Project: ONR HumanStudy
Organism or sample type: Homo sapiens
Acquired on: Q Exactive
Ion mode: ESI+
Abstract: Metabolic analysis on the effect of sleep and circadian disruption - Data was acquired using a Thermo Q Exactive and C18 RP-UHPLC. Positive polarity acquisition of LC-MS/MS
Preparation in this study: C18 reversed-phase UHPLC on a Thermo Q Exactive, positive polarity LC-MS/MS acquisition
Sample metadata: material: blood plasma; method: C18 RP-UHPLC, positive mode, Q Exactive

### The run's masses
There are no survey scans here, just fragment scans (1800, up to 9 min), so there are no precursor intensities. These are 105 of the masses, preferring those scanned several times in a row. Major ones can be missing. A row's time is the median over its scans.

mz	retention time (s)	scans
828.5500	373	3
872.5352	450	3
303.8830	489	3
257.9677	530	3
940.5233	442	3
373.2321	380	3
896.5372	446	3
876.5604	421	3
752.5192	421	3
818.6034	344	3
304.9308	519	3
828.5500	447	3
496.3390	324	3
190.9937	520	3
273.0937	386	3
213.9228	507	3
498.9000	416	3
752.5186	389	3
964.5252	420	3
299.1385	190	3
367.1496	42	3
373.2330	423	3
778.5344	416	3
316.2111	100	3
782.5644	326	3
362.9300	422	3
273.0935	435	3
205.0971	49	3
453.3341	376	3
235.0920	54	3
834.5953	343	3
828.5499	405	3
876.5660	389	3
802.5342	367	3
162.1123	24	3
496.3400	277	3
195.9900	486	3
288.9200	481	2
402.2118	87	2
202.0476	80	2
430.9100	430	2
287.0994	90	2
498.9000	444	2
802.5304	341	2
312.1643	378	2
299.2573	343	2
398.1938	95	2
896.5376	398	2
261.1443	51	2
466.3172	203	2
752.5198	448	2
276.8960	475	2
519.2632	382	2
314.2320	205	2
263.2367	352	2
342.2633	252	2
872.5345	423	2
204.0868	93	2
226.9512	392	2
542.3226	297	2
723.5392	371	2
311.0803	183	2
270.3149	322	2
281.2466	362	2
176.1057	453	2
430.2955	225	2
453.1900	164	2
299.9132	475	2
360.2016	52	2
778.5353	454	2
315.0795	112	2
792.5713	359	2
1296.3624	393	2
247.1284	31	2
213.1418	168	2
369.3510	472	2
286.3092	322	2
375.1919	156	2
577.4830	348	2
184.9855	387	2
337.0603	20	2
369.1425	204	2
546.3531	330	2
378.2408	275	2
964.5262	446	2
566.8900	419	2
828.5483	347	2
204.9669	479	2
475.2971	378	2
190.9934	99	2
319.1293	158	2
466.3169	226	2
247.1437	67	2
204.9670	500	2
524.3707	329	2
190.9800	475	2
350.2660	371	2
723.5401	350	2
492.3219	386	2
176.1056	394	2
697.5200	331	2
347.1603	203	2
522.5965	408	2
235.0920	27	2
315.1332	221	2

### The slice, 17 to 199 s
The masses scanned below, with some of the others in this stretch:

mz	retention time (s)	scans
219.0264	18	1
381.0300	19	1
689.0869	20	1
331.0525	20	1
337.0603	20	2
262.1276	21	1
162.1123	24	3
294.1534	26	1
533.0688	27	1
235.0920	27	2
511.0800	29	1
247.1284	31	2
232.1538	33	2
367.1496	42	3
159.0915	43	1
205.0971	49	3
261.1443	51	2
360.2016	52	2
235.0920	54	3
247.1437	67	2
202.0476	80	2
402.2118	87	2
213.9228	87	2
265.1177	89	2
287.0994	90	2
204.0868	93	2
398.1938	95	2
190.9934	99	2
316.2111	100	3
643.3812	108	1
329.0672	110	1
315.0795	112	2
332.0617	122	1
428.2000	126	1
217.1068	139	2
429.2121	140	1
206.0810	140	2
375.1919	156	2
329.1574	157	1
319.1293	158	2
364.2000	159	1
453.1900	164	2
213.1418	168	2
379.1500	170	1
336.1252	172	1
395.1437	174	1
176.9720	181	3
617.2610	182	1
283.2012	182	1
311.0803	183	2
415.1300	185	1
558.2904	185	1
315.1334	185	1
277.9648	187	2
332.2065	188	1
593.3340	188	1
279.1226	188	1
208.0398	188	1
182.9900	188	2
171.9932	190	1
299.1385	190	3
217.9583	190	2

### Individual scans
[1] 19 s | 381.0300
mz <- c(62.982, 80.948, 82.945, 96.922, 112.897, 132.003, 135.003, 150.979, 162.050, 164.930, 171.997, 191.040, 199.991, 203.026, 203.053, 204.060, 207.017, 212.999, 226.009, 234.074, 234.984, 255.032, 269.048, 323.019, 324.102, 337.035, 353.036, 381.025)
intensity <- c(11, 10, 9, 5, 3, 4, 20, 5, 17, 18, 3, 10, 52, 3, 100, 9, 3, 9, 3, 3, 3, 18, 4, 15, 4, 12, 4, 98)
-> Ranked ion formulas (unconfirmed): C11H8F3N4O8+, score 0.08. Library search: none.

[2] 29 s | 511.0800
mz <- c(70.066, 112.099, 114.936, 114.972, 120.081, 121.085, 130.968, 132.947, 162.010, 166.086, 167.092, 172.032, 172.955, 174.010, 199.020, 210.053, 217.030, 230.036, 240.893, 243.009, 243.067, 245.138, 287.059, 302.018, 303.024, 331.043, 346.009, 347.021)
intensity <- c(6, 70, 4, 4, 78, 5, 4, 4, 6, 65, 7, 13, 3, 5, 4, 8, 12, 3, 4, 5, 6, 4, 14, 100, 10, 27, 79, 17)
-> Fragments with one fitting formula: 120.081 C8H10N+, 70.066 C4H8N+. No confident formula. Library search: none.

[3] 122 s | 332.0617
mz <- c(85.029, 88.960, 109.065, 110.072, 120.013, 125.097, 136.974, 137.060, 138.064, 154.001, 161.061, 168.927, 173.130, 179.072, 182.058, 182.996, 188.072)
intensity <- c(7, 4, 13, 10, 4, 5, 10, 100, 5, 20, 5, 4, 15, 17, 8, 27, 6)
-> Fragments with one fitting formula: 109.065 C7H9O+, 85.029 C4H5O2+. No confident formula. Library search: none.

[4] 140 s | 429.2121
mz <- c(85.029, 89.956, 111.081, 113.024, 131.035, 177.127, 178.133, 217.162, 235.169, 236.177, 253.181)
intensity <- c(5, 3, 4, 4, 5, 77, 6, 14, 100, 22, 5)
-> Tentative composition C21H33O9+.
Peak formulas, by exact mass:
85.029: C4H5O2+
111.081: C7H11O+
131.035: C5H7O4+
177.127: C12H17O+
235.169: C15H23O2+
236.177: C15H24O2+•
253.181: C15H25O3+

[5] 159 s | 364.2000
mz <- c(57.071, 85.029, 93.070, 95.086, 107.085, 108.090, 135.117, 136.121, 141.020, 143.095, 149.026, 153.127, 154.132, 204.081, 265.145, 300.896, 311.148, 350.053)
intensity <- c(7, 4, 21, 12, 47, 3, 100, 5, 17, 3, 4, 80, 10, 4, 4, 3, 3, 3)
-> Fragments with one fitting formula: 135.117 C10H15+, 107.085 C8H11+, 95.086 C7H11+, 93.070 C7H9+, 57.071 C4H9+. Ranked ion formulas (unconfirmed): C22H26N3O2+, score 0.10. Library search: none.

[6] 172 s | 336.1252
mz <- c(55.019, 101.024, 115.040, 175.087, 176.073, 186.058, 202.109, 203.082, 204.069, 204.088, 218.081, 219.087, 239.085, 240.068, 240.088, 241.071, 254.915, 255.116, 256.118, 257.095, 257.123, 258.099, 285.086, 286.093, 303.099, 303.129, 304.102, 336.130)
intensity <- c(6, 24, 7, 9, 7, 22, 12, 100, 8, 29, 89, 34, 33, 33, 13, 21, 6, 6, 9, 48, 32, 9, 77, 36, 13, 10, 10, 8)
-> Reads as calcium adduct ion (CaC11H26N3O4S+).

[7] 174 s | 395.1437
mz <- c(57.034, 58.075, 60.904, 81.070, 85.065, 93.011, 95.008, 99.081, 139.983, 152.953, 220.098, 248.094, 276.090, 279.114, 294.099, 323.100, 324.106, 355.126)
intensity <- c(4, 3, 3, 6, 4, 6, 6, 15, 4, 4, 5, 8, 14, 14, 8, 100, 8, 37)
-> Fragments with one fitting formula: 99.081 C6H11O+, 81.070 C6H9+. Ranked ion formulas (unconfirmed): C18H23N2O8+, score 0.38. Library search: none.

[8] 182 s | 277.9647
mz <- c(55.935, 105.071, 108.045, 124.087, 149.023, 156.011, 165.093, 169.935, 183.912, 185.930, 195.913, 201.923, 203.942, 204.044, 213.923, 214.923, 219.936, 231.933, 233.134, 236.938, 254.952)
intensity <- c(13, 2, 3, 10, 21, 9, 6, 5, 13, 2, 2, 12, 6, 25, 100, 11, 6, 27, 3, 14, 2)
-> Reads as inorganic or metal-containing ion.

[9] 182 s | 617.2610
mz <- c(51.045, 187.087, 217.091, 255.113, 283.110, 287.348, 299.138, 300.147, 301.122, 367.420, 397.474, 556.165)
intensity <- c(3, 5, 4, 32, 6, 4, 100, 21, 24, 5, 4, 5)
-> Ion C33H37N4O8+, likely [M+H]+ of C33H36N4O8; structure open. Likely class: Tetrapyrroles and derivatives.
Chance of each structure for C33H36N4O8 [M+H]+:
C=CC1=C(C)C(=Cc2[nH]c(Cc3[nH]c(C=C4NC(=O)C(C)C4=CC(=O)O)c(C)c3CCC(=O)O)c(CCC(=O)O)c2C)NC1=O (in silico) 8%
C=CC1=C(C)C(=O)NC1=Cc1[nH]c(Cc2[nH]c(C=C3NC(=O)C(CC(=O)O)=C3C)c(C)c2CCC(=O)O)c(CCC(=O)O)c1C (in silico) 3%
CC(=O)c1c(O)[nH]c(C=C2N=C(CC3=NC(=Cc4[nH]c(O)c(C(C)=O)c4C)C(C)=C3CCC(=O)O)C(CCC(=O)O)=C2C)c1C 3%
not listed 86%
Peak formulas, by exact mass:
187.087: C11H11N2O+
255.113: C15H15N2O2+
299.138: C17H19N2O3+
300.147: C17H20N2O3+•
301.122: C21H17O2+

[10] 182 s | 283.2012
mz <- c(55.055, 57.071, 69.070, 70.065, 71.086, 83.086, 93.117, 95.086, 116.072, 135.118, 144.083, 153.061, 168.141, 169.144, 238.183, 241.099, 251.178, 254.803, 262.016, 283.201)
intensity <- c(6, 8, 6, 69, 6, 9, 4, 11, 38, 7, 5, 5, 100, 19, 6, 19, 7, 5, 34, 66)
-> Tentative composition C15H27N2O3+. This scan alone may not settle the call.

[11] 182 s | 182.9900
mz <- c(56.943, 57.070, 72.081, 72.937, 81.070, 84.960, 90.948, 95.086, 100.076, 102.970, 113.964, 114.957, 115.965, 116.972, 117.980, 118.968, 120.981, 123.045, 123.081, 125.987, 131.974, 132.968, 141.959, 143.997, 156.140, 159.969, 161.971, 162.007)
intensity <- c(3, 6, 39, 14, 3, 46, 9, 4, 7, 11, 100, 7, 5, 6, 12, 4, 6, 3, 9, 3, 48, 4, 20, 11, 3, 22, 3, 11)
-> Reads as inorganic or metal-containing ion.

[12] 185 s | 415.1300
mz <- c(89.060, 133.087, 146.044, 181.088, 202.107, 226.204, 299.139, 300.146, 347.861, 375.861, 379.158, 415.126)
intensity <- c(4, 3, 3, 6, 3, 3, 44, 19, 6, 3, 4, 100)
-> Fragments with one fitting formula: 133.087 C6H13O3+, 89.060 C4H9O2+. No confident formula. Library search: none.

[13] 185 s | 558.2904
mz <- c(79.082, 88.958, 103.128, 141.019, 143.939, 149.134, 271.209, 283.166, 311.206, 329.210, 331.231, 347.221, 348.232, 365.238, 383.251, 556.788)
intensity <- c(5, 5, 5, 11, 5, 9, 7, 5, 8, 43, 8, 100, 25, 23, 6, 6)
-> Tentative composition C27H44NO11+. Likely class: Steroids and steroid derivatives.
Peak formulas, by exact mass:
311.206: C14H31O7+
329.210: C21H29O3+
347.221: C21H31O4+
348.232: C24H30NO+

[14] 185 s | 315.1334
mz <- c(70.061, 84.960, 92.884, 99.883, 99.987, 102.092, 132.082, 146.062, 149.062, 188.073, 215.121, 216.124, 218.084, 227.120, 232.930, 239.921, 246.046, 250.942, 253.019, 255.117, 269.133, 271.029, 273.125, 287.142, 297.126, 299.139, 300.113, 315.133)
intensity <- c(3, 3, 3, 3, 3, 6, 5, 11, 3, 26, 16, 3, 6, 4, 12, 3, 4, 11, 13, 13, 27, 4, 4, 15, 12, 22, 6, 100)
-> The ion is C17H19N2O4+. This scan alone may not settle the call.

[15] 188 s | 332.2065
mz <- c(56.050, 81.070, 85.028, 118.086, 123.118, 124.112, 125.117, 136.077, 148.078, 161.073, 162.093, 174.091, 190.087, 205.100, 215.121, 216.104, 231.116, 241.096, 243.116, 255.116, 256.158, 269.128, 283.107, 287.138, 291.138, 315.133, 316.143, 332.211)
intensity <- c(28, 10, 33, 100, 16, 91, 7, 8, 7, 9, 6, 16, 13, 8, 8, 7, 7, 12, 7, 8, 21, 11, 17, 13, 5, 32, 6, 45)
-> Ion C16H30NO6+, likely [M+H]+ of C16H29NO6; structure open. This scan alone may not settle the call.
Peak formulas, by exact mass:
56.050: C3H6N+
81.070: C6H9+
85.028: C4H5O2+
118.086: C5H12NO2+
124.112: C8H14N+
174.091: C11H12NO+

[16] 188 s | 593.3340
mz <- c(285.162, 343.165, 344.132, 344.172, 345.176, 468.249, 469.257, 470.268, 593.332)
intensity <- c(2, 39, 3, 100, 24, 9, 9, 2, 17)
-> Ion C33H45N4O6+, likely [M+H]+ of C33H44N4O6; structure open. Likely class: Tetrapyrroles and derivatives.
Chance of each structure for C33H44N4O6 [M+H]+:
CCC1=C(C)C(Cc2[nH]c(C=C3N=C(CC4NC(=O)C(C)C4CC)C(C)=C3CCC(=O)O)c(CCC(=O)O)c2C)NC1=O (in silico) 16%
not listed 84%
Peak formulas, by exact mass:
343.165: C19H23N2O4+
344.172: C19H24N2O4+•
468.249: C26H34N3O5+
469.257: C28H37O6+
593.332: C33H45N4O6+ precursor

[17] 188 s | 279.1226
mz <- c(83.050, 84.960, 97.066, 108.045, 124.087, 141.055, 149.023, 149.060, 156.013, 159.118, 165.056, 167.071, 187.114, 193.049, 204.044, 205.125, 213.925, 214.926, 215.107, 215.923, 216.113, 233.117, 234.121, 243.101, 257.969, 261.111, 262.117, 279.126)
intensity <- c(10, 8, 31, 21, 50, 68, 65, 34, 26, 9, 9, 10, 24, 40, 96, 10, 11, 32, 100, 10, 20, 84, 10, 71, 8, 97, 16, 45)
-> Ion C15H19O5+, likely [M+H]+ of C15H18O5; structure open.
Peak formulas, by exact mass:
83.050: C5H7O+
97.066: C6H9O+
141.055: C7H9O3+
149.023: C8H5O3+
149.060: C9H9O2+
167.071: C9H11O3+
193.049: C10H9O4+ (loss of C5H10O)
215.107: C14H15O2+ (loss of CH2O2 + H2O)
233.117: C14H17O3+ (loss of CH2O2)
243.101: C15H15O3+ (loss of 2 H2O)
261.111: C15H17O4+ (loss of H2O)
279.126: C15H19O5+ precursor

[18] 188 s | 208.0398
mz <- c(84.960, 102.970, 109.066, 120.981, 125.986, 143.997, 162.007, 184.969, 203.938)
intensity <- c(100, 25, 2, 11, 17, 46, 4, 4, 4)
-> Reads as calcium adduct ion (CaC7H10N3O2+).

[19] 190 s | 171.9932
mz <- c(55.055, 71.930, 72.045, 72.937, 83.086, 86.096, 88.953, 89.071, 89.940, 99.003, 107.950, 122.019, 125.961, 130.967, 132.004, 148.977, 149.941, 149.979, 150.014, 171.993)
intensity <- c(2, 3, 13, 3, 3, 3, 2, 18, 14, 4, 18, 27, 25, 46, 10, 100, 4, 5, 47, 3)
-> Reads as inorganic or metal-containing ion.

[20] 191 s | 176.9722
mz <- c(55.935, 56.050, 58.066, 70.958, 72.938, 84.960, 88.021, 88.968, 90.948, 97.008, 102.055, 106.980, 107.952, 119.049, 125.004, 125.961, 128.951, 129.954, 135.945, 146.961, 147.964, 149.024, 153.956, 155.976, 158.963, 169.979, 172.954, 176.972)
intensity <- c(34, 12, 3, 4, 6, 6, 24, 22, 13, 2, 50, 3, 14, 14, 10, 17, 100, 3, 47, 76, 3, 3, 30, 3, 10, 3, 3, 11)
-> Reads as inorganic or metal-containing ion.

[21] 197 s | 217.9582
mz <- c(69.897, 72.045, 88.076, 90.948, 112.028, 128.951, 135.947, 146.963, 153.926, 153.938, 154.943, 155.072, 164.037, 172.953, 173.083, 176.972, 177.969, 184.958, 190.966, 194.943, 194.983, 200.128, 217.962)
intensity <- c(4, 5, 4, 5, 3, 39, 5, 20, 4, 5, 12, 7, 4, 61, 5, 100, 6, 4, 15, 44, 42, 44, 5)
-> Reads as inorganic or metal-containing ion.

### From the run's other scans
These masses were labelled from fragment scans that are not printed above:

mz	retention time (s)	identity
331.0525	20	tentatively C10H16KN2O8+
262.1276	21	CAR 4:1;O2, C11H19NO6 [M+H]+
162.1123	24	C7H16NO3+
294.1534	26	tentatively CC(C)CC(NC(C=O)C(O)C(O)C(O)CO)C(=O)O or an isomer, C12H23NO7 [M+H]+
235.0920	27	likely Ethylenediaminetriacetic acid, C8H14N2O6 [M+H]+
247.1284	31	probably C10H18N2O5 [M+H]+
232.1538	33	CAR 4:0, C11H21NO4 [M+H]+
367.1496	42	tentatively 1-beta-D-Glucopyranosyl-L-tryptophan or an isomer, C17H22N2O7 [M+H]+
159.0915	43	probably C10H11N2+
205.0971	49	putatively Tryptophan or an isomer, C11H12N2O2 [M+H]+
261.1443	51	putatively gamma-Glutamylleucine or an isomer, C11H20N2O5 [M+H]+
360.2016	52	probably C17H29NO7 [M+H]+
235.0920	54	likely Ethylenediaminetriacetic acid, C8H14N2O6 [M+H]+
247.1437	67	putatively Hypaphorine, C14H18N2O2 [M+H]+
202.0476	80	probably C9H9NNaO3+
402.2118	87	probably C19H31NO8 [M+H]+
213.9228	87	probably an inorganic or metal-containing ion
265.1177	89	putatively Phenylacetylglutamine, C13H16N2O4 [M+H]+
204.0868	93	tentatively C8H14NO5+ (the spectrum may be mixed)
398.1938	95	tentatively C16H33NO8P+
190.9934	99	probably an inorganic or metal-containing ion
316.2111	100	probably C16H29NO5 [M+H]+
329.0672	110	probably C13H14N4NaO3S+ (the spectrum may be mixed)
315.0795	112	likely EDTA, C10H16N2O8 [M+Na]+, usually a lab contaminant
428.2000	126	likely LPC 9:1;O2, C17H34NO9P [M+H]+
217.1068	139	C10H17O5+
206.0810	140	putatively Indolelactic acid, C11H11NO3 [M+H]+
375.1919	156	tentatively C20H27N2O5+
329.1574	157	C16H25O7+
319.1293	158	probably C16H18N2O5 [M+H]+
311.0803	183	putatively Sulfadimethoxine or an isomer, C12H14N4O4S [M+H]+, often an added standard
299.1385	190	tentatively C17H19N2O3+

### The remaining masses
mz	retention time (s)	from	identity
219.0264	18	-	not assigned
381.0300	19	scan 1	not assigned
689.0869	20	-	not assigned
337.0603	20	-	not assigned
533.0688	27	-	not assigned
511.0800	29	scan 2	not assigned
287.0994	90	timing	probably [M+Na]+ of the molecule that gives 265.1177 (putatively Phenylacetylglutamine)
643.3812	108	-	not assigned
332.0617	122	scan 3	not assigned
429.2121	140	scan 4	tentatively C21H33O9+
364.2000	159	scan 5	not assigned
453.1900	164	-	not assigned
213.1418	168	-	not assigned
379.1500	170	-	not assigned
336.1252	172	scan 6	probably a calcium adduct ion
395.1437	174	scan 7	not assigned
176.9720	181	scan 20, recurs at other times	probably an inorganic or metal-containing ion (perhaps background, or a peak's tail)
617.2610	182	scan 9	probably C33H36N4O8 [M+H]+
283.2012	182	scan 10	tentatively C15H27N2O3+
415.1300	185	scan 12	not assigned
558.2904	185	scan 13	tentatively C27H44NO11+
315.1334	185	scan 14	probably C17H19N2O4+
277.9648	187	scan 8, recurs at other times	probably an inorganic or metal-containing ion (perhaps background, or a peak's tail)
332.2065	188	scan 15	probably C16H29NO6 [M+H]+
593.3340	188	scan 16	probably C33H44N4O6 [M+H]+
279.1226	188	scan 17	probably C15H18O5 [M+H]+
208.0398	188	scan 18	probably a calcium adduct ion
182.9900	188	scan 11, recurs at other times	probably an inorganic or metal-containing ion (perhaps background, or a peak's tail)
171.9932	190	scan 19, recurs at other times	probably an inorganic or metal-containing ion (perhaps background, or a peak's tail)
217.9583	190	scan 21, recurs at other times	probably an inorganic or metal-containing ion (perhaps background, or a peak's tail)

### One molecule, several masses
- At 89 s, 2 masses probably come from one molecule, putatively Phenylacetylglutamine (C13H16N2O4): 265.1177 [M+H]+ and 287.0994 [M+Na]+.